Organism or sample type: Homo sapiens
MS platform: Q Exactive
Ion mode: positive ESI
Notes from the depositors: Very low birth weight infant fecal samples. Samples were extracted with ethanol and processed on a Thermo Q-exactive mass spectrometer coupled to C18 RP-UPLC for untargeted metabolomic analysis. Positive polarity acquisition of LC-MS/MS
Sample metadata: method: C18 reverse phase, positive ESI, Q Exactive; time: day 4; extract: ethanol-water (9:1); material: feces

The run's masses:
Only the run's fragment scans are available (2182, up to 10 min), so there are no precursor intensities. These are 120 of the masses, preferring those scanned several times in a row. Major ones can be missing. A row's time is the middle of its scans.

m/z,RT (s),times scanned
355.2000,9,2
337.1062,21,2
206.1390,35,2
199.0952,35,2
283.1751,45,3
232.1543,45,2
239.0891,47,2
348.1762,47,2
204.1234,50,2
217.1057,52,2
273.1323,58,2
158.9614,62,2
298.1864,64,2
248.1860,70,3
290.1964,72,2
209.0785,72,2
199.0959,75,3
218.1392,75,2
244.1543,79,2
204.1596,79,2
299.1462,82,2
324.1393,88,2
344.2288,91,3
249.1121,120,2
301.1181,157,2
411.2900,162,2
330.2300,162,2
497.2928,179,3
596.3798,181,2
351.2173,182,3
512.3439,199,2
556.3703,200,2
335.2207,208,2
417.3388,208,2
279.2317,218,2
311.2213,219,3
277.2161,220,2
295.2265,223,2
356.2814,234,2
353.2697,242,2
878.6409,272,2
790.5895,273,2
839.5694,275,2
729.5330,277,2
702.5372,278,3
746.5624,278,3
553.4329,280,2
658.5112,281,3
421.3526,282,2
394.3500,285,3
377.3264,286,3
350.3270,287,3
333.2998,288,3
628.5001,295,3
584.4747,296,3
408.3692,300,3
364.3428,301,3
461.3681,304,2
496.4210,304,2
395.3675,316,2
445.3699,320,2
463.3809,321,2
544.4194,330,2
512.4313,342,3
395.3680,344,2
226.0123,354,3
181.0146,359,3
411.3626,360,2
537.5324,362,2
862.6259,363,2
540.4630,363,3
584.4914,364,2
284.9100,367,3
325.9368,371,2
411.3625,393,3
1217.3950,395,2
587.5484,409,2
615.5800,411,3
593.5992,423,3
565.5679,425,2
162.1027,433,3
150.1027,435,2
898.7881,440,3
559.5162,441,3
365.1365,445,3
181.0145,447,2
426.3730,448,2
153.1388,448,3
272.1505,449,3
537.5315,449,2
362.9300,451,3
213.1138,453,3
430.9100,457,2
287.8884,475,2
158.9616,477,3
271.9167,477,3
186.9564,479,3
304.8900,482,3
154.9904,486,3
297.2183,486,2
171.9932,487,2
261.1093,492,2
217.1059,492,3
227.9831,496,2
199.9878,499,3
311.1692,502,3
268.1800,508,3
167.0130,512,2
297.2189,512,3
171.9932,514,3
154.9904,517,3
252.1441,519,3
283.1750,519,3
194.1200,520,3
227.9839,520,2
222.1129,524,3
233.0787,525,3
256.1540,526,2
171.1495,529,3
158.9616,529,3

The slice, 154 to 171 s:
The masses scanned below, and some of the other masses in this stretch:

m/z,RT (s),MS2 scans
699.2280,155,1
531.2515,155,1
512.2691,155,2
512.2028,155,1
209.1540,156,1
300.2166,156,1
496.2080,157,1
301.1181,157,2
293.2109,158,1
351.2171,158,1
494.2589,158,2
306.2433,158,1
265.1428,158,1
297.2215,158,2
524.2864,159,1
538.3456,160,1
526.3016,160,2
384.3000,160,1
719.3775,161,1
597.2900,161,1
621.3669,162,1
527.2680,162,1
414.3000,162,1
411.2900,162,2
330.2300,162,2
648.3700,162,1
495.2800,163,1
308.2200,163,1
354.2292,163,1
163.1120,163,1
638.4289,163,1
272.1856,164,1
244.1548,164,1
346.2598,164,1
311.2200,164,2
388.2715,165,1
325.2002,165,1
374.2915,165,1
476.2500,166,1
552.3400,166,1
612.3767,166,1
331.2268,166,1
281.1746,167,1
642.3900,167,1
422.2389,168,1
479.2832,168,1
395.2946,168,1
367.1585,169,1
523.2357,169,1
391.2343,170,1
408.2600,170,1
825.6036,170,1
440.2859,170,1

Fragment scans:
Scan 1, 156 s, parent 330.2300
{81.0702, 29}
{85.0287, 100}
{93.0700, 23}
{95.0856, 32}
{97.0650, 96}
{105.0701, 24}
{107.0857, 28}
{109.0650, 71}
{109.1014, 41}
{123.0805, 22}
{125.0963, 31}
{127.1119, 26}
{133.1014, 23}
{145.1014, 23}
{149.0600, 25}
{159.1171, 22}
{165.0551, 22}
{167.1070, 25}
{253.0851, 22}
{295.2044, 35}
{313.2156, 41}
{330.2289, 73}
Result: Best ion formula, uncertain: C17H32NO5+. This scan alone may not settle the call.
Assigned peaks: 81.0702 = C6H9+; 85.0287 = C4H5O2+; 93.0700 = C7H9+; 95.0856 = C7H11+; 97.0650 = C6H9O+; 105.0701 = C8H9+; 107.0857 = C8H11+; 109.0650 = C7H9O+; 109.1014 = C8H13+; 123.0805 = C8H11O+; 125.0963 = C8H13O+; 127.1119 = C8H15O+; 133.1014 = C10H13+; 145.1014 = C11H13+; 149.0600 = C9H9O2+; 159.1171 = C12H15+; 165.0551 = C9H9O3+; 167.1070 = C10H15O2+; 330.2289 = C17H32NO5+ (precursor)

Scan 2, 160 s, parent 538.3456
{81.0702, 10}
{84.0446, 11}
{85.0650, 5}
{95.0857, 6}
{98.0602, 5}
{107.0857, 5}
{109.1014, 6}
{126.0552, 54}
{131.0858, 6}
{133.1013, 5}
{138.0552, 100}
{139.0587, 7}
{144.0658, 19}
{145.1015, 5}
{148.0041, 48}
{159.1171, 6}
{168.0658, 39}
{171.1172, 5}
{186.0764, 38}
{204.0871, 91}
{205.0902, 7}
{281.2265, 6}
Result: Fragments with one fitting formula: 171.1172 C13H15+, 159.1171 C12H15+, 145.1015 C11H13+, 144.0658 C6H10NO3+, 131.0858 C10H11+, 109.1014 C8H13+, 107.0857 C8H11+, 95.0857 C7H11+, 85.0650 C5H9O+, 84.0446 C4H6NO+, 81.0702 C6H9+. Formula: undetermined. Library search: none.

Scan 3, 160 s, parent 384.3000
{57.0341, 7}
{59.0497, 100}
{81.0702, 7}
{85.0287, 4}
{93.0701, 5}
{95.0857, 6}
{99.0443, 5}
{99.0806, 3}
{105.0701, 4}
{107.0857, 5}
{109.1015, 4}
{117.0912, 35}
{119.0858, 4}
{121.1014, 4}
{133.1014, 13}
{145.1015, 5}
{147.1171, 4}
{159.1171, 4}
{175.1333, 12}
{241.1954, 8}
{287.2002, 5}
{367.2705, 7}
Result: Fragments with one fitting formula: 133.1014 C10H13+, 107.0857 C8H11+, 95.0857 C7H11+, 81.0702 C6H9+, 59.0497 C3H7O+, 57.0341 C3H5O+. Formula: undetermined. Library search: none.

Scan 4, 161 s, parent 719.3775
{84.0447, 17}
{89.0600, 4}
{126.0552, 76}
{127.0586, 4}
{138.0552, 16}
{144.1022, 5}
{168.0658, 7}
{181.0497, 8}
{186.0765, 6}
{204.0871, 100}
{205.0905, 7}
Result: Best ion formula, uncertain: C34H59N2O12S+.
Assigned peaks: 84.0447 = C4H6NO+; 126.0552 = C6H8NO2+; 138.0552 = C7H8NO2+; 144.1022 = C7H14NO2+; 168.0658 = C8H10NO3+; 181.0497 = C9H9O4+; 186.0765 = C8H12NO4+; 204.0871 = C8H14NO5+

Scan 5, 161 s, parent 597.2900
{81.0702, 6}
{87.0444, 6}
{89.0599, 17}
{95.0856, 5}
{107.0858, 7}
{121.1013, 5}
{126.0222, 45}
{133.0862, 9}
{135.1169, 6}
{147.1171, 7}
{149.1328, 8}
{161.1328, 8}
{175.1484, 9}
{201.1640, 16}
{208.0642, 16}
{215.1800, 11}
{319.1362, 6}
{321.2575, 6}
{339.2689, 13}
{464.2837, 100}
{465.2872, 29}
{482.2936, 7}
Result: Likely Taurochenodeoxycholic acid 3-sulfate, CC(CCC(=O)NCCS(=O)(=O)O)C1CCC2C3C(O)CC4CC(OS(=O)(=O)O)CCC4(C)C3CCC12C or a close isomer (C26H45NO9S2, [M+NH4]+).
Possible structures for C26H45NO9S2 [M+NH4]+ (probability): Taurochenodeoxycholic acid 3-sulfate, CC(CCC(=O)NCCS(=O)(=O)O)C1CCC2C3C(O)CC4CC(OS(=O)(=O)O)CCC4(C)C3CCC12C, p=0.38; Taurochenodeoxycholic acid 7-sulfate, CC(CCC(=O)NCCS(=O)(=O)O)C1CCC2C3C(OS(=O)(=O)O)CC4CC(O)CCC4(C)C3CCC12C, p=0.12; taurodeoxycholic acid 3-sulfate, CC(CCC(=O)NCCS(=O)(=O)O)C1CCC2C3CCC4CC(OS(=O)(=O)O)CCC4(C)C3CC(O)C12C, p=0.09; not listed, p=0.41
Assigned peaks: 81.0702 = C6H9+; 87.0444 = C4H7O2+; 89.0599 = C4H9O2+; 95.0856 = C7H11+; 107.0858 = C8H11+; 121.1013 = C9H13+; 126.0222 = C2H8NO3S+; 133.0862 = C6H13O3+; 135.1169 = C10H15+; 147.1171 = C11H15+; 149.1328 = C11H17+; 161.1328 = C12H17+; 175.1484 = C13H19+; 201.1640 = C15H21+; 208.0642 = C7H14NO4S+; 215.1800 = C16H23+; 319.1362 = C18H23O3S+; 339.2689 = C24H35O+; 464.2837 = C22H42NO9+

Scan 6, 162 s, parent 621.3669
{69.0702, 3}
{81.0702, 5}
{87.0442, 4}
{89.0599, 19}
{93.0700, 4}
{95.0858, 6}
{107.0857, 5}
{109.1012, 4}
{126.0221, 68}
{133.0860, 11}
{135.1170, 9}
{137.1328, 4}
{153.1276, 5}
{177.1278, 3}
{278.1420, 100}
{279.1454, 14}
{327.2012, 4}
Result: Fragments with one fitting formula: 135.1170 C10H15+, 95.0858 C7H11+, 89.0599 C4H9O2+, 81.0702 C6H9+. Formula: undetermined. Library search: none.

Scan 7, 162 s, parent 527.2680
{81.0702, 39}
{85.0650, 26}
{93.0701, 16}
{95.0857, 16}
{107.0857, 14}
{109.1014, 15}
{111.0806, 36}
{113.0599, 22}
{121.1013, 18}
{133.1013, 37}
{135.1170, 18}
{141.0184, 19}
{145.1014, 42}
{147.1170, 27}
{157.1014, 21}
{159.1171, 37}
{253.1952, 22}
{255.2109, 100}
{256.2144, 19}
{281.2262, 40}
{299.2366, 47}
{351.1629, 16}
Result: Best ion formula, uncertain: C21H44NaO13+. Another ion of the same compound would help confirm this.
Assigned peaks: 81.0702 = C6H9+; 85.0650 = C5H9O+; 93.0701 = C7H9+; 95.0857 = C7H11+; 107.0857 = C8H11+; 109.1014 = C8H13+; 111.0806 = C7H11O+; 113.0599 = C6H9O2+; 121.1013 = C9H13+; 133.1013 = C10H13+; 135.1170 = C10H15+; 141.0184 = C6H5O4+; 145.1014 = C11H13+; 147.1170 = C11H15+; 157.1014 = C12H13+; 159.1171 = C12H15+; 253.1952 = C19H25+; 255.2109 = C19H27+; 281.2262 = C21H29+; 351.1629 = C13H28NaO9+

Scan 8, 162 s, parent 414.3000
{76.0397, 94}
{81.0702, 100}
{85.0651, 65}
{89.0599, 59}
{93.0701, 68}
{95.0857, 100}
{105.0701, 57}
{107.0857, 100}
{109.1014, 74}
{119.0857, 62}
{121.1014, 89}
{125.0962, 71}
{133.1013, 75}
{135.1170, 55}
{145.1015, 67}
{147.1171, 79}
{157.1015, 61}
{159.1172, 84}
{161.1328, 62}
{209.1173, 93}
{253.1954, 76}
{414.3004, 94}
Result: Ion formula C26H40NO3+; adduct and structure open.
Assigned peaks: 76.0397 = C2H6NO2+; 81.0702 = C6H9+; 85.0651 = C5H9O+; 93.0701 = C7H9+; 95.0857 = C7H11+; 105.0701 = C8H9+; 107.0857 = C8H11+; 109.1014 = C8H13+; 119.0857 = C9H11+; 121.1014 = C9H13+; 125.0962 = C8H13O+; 133.1013 = C10H13+; 135.1170 = C10H15+; 145.1015 = C11H13+; 147.1171 = C11H15+; 157.1015 = C12H13+; 159.1172 = C12H15+; 161.1328 = C12H17+; 209.1173 = C12H17O3+; 253.1954 = C19H25+; 414.3004 = C26H40NO3+ (precursor)

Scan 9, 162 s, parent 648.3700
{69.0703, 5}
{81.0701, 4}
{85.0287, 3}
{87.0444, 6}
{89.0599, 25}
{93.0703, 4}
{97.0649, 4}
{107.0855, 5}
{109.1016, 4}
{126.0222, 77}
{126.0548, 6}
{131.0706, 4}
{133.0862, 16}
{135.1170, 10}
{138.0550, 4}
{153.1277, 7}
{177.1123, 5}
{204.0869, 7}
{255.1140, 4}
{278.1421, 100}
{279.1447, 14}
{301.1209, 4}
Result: Fragments with one fitting formula: 153.1277 C10H17O+, 135.1170 C10H15+, 133.0862 C6H13O3+, 107.0855 C8H11+, 89.0599 C4H9O2+, 87.0444 C4H7O2+, 69.0703 C5H9+. Formula: undetermined. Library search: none.

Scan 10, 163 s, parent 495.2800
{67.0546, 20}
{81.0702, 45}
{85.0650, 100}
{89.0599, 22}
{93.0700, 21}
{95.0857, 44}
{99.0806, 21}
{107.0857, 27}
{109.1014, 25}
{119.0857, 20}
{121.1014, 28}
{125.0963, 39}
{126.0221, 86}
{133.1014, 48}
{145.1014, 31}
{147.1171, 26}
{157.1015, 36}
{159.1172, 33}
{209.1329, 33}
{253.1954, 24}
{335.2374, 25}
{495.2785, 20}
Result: Best ion formula, uncertain: C27H43O6S+.
Assigned peaks: 67.0546 = C5H7+; 81.0702 = C6H9+; 85.0650 = C5H9O+; 93.0700 = C7H9+; 95.0857 = C7H11+; 99.0806 = C6H11O+; 107.0857 = C8H11+; 109.1014 = C8H13+; 119.0857 = C9H11+; 121.1014 = C9H13+; 125.0963 = C8H13O+; 133.1014 = C10H13+; 145.1014 = C11H13+; 147.1171 = C11H15+; 157.1015 = C12H13+; 159.1172 = C12H15+; 209.1329 = C16H17+; 253.1954 = C19H25+; 335.2374 = C24H31O+; 495.2785 = C27H43O6S+ (precursor)

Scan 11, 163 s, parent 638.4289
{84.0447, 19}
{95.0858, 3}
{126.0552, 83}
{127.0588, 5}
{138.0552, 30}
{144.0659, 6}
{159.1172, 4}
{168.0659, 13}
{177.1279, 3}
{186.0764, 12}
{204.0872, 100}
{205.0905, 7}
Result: Ion formula C35H60NO9+; adduct and structure open.
Assigned peaks: 84.0447 = C4H6NO+; 126.0552 = C6H8NO2+; 138.0552 = C7H8NO2+; 144.0659 = C6H10NO3+; 159.1172 = C12H15+; 168.0659 = C8H10NO3+; 186.0764 = C8H12NO4+; 204.0872 = C8H14NO5+

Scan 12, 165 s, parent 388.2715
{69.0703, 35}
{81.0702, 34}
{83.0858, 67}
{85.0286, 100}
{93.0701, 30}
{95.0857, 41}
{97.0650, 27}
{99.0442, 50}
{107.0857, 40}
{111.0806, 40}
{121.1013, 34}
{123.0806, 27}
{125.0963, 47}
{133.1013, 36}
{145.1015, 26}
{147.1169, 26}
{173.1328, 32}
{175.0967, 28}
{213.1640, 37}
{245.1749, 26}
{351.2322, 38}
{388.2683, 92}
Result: acylcarnitine; CAR 13:1;O2; C20H37NO6; [M+H]+. The places of the oxygens and of any double bond are not determined.
Assigned peaks: 69.0703 = C5H9+; 81.0702 = C6H9+; 83.0858 = C6H11+; 85.0286 = C4H5O2+; 93.0701 = C7H9+; 95.0857 = C7H11+; 97.0650 = C6H9O+; 99.0442 = C5H7O2+; 107.0857 = C8H11+; 111.0806 = C7H11O+; 121.1013 = C9H13+; 123.0806 = C8H11O+; 125.0963 = C8H13O+; 133.1013 = C10H13+; 145.1015 = C11H13+; 147.1169 = C11H15+; 173.1328 = C13H17+; 175.0967 = C8H15O4+; 213.1640 = C16H21+; 245.1749 = C13H25O4+; 388.2683 = C20H38NO6+ (precursor)

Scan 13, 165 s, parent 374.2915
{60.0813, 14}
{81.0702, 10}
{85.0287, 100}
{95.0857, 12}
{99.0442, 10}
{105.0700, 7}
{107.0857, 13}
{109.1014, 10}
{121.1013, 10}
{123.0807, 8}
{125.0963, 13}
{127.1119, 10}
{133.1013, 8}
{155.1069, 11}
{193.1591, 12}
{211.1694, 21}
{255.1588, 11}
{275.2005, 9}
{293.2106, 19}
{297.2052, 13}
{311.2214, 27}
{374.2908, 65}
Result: Lipid: CAR 13:0;O (C20H39NO5, [M+H]+).
Assigned peaks: 60.0813 = C3H10N+; 81.0702 = C6H9+; 85.0287 = C4H5O2+; 95.0857 = C7H11+; 99.0442 = C5H7O2+; 105.0700 = C8H9+; 107.0857 = C8H11+; 109.1014 = C8H13+; 121.1013 = C9H13+; 123.0807 = C8H11O+; 125.0963 = C8H13O+; 127.1119 = C8H15O+; 133.1013 = C10H13+; 155.1069 = C9H15O2+; 193.1591 = C13H21O+; 211.1694 = C13H23O2+; 275.2005 = C18H27O2+; 293.2106 = C18H29O3+; 297.2052 = C17H29O4+; 311.2214 = C18H31O4+; 374.2908 = C20H40NO5+ (precursor)

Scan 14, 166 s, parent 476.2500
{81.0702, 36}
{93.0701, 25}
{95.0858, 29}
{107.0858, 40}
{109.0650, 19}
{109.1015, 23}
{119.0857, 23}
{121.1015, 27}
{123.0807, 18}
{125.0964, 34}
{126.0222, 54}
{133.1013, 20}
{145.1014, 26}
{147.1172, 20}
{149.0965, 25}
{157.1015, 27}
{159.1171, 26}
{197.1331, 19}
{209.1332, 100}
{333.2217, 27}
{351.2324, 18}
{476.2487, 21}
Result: Best ion formula, uncertain: C20H39NNaO10+. Another ion of the same compound would help confirm this.
Assigned peaks: 81.0702 = C6H9+; 93.0701 = C7H9+; 95.0858 = C7H11+; 107.0858 = C8H11+; 109.0650 = C7H9O+; 109.1015 = C8H13+; 119.0857 = C9H11+; 121.1015 = C9H13+; 123.0807 = C8H11O+; 125.0964 = C8H13O+; 133.1013 = C10H13+; 145.1014 = C11H13+; 147.1172 = C11H15+; 149.0965 = C10H13O+; 157.1015 = C12H13+; 159.1171 = C12H15+; 197.1331 = C15H17+; 209.1332 = C16H17+; 476.2487 = C20H39NNaO10+ (precursor)

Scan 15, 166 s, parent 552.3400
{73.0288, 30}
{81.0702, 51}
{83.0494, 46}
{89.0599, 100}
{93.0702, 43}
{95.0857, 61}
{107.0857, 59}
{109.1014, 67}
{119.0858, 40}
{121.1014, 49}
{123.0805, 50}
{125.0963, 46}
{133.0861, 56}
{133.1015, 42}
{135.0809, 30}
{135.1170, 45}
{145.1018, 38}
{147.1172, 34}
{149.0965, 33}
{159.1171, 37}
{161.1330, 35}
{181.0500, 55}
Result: Fragments with one fitting formula: 161.1330 C12H17+, 159.1171 C12H15+, 149.0965 C10H13O+, 147.1172 C11H15+, 145.1018 C11H13+, 135.1170 C10H15+, 135.0809 C9H11O+, 133.1015 C10H13+, 121.1014 C9H13+, 119.0858 C9H11+, 109.1014 C8H13+, 107.0857 C8H11+, 95.0857 C7H11+, 93.0702 C7H9+, 89.0599 C4H9O2+, 83.0494 C5H7O+, 81.0702 C6H9+, 73.0288 C3H5O2+. Formula candidates: C26H50NO11+ 0.41. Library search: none.

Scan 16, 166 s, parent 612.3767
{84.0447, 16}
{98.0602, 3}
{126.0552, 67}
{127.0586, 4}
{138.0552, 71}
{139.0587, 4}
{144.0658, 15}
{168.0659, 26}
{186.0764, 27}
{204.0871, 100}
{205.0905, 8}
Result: Ion formula C32H54NO10+; adduct and structure open. Likely class: Steroids and steroid derivatives.
Assigned peaks: 84.0447 = C4H6NO+; 126.0552 = C6H8NO2+; 138.0552 = C7H8NO2+; 144.0658 = C6H10NO3+; 168.0659 = C8H10NO3+; 186.0764 = C8H12NO4+; 204.0871 = C8H14NO5+

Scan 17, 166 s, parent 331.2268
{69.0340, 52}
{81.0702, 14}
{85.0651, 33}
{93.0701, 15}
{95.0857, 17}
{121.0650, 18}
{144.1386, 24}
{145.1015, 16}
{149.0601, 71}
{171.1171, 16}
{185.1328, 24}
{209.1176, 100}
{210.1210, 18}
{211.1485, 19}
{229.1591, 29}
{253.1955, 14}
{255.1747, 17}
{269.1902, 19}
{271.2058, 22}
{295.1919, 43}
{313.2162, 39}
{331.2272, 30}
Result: Ion formula C21H31O3+; adduct and structure open.
Assigned peaks: 69.0340 = C4H5O+; 81.0702 = C6H9+; 85.0651 = C5H9O+; 93.0701 = C7H9+; 95.0857 = C7H11+; 121.0650 = C8H9O+; 145.1015 = C11H13+; 149.0601 = C9H9O2+; 171.1171 = C13H15+; 185.1328 = C14H17+; 209.1176 = C12H17O3+; 211.1485 = C16H19+; 229.1591 = C16H21O+; 253.1955 = C19H25+ (C2H6O3 lost); 255.1747 = C18H23O+ (C3H8O2 lost); 269.1902 = C19H25O+ (C2H6O2 lost); 271.2058 = C19H27O+ (C2H4O2 lost); 313.2162 = C21H29O2+ (H2O lost); 331.2272 = C21H31O3+ (precursor)

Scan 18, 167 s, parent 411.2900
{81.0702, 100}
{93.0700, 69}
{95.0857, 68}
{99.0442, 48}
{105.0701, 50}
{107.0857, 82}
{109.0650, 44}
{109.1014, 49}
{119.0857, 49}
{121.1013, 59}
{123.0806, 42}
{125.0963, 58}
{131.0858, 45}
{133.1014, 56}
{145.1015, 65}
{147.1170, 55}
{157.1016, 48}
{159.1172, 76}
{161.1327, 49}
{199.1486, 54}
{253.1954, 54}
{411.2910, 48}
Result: Ion formula C27H39O3+; adduct and structure open.
Possible structures for C27H38O3 [M+H]+ (probability): C=C1C(=CC=C2CCCC3(C)C2CCC3C(C)C=CC(=O)C2CC2)CC(O)CC1O, p=0.07; C=C1CCC(O)CC1=CC=C1CCCC2(C)C1CCC2C(C)C1C=C(C2CC2)OO1, p=0.04; C=C1C(=CC=C2CCCC3(C)C(C(C)CC#CC(C)(C)O)=CCC23)CC(O)CC1O, p=0.03; not listed, p=0.86
Assigned peaks: 81.0702 = C6H9+; 93.0700 = C7H9+; 95.0857 = C7H11+; 99.0442 = C5H7O2+; 105.0701 = C8H9+; 107.0857 = C8H11+; 109.0650 = C7H9O+; 109.1014 = C8H13+; 119.0857 = C9H11+; 121.1013 = C9H13+; 123.0806 = C8H11O+; 125.0963 = C8H13O+; 131.0858 = C10H11+; 133.1014 = C10H13+; 145.1015 = C11H13+; 147.1170 = C11H15+; 157.1016 = C12H13+; 159.1172 = C12H15+; 161.1327 = C12H17+; 199.1486 = C15H19+; 253.1954 = C19H25+; 411.2910 = C27H39O3+ (precursor)

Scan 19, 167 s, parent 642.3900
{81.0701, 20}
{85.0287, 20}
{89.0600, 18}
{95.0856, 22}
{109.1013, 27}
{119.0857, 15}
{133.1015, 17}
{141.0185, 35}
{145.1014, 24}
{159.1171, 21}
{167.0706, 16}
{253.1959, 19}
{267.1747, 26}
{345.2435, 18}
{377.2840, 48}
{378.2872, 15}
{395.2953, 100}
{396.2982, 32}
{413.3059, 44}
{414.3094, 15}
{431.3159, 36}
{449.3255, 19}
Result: Fragments with one fitting formula: 159.1171 C12H15+, 145.1014 C11H13+, 133.1015 C10H13+, 119.0857 C9H11+, 109.1013 C8H13+, 95.0856 C7H11+, 89.0600 C4H9O2+, 85.0287 C4H5O2+, 81.0701 C6H9+. Formula: undetermined. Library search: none.

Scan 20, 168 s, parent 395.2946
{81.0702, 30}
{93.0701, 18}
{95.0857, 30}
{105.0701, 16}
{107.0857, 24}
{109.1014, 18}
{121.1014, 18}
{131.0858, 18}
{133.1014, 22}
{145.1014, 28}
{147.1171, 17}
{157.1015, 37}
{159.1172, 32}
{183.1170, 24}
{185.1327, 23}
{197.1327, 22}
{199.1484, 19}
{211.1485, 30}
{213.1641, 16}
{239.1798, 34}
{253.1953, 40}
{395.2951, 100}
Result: Ion formula C27H39O2+; adduct and structure open. Likely class: Steroids and steroid derivatives.
Assigned peaks: 81.0702 = C6H9+; 93.0701 = C7H9+; 95.0857 = C7H11+; 105.0701 = C8H9+; 107.0857 = C8H11+; 109.1014 = C8H13+; 121.1014 = C9H13+; 131.0858 = C10H11+; 133.1014 = C10H13+; 145.1014 = C11H13+; 147.1171 = C11H15+; 157.1015 = C12H13+; 159.1172 = C12H15+; 183.1170 = C14H15+; 185.1327 = C14H17+; 197.1327 = C15H17+; 199.1484 = C15H19+; 211.1485 = C16H19+; 213.1641 = C16H21+; 239.1798 = C18H23+; 253.1953 = C19H25+; 395.2951 = C27H39O2+ (precursor)

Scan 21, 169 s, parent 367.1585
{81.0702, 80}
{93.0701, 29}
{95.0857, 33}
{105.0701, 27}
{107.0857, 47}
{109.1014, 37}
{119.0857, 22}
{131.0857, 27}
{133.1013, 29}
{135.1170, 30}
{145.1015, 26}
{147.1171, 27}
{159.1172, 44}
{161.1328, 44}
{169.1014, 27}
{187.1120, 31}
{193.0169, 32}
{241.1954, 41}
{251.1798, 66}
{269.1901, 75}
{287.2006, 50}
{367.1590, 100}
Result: Level 4: C19H26O5S | [M+H]+.
Assigned peaks: 81.0702 = C6H9+; 93.0701 = C7H9+; 95.0857 = C7H11+; 105.0701 = C8H9+; 107.0857 = C8H11+; 109.1014 = C8H13+; 119.0857 = C9H11+; 131.0857 = C10H11+; 133.1013 = C10H13+; 135.1170 = C10H15+; 145.1015 = C11H13+; 147.1171 = C11H15+; 159.1172 = C12H15+; 161.1328 = C12H17+; 169.1014 = C13H13+; 187.1120 = C13H15O+; 193.0169 = C6H9O5S+; 241.1954 = C18H25+; 269.1901 = C19H25O+ (H2O4S lost); 287.2006 = C19H27O2+ (SO3 lost); 367.1590 = C19H27O5S+ (precursor)

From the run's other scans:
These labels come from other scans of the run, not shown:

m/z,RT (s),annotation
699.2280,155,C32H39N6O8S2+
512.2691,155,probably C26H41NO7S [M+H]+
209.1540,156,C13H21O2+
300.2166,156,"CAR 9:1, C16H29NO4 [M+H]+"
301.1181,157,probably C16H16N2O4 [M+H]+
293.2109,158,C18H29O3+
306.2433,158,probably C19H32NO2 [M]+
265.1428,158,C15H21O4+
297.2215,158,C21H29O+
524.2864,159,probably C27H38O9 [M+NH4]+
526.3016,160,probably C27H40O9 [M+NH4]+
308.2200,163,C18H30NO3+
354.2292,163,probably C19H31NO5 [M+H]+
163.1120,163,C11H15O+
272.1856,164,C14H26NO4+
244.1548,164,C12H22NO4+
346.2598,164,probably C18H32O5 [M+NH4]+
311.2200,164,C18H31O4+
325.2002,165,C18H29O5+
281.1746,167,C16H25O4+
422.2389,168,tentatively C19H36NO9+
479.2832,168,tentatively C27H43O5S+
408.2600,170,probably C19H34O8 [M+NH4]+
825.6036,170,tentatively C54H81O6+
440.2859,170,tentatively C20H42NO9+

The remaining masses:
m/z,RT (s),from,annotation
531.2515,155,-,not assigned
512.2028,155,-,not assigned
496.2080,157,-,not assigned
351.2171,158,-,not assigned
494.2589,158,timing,probably [M+H-H2O]+ of the molecule that gives 512.2691 (C26H41NO7S)
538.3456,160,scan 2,not assigned
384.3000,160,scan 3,not assigned
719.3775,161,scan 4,tentatively C34H59N2O12S+
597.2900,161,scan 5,"likely Taurochenodeoxycholic acid 3-sulfate or an isomer, C26H45NO9S2 [M+NH4]+"
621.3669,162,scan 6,not assigned
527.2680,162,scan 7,tentatively C21H44NaO13+
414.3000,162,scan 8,C26H40NO3+
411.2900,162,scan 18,C27H39O3+
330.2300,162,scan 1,tentatively C17H32NO5+
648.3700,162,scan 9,not assigned
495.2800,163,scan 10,tentatively C27H43O6S+
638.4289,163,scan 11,C35H60NO9+
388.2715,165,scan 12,"CAR 13:1;O2, C20H37NO6 [M+H]+"
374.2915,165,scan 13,"CAR 13:0;O, C20H39NO5 [M+H]+"
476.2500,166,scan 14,tentatively C20H39NNaO10+
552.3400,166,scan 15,not assigned
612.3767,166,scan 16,C32H54NO10+
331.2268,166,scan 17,C21H31O3+
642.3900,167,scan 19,not assigned
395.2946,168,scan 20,C27H39O2+
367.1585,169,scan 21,probably C19H26O5S [M+H]+
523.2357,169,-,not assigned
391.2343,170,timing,probably [M+H]+ of the molecule that gives 408.2600 (C19H34O8)

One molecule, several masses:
- At 155 s, 2 masses probably come from one molecule, C26H41NO7S: 512.2691 [M+H]+ and 494.2589 [M+H-H2O]+.
- At 170 s, 2 masses probably come from one molecule, C19H34O8: 408.2600 [M+NH4]+ and 391.2343 [M+H]+.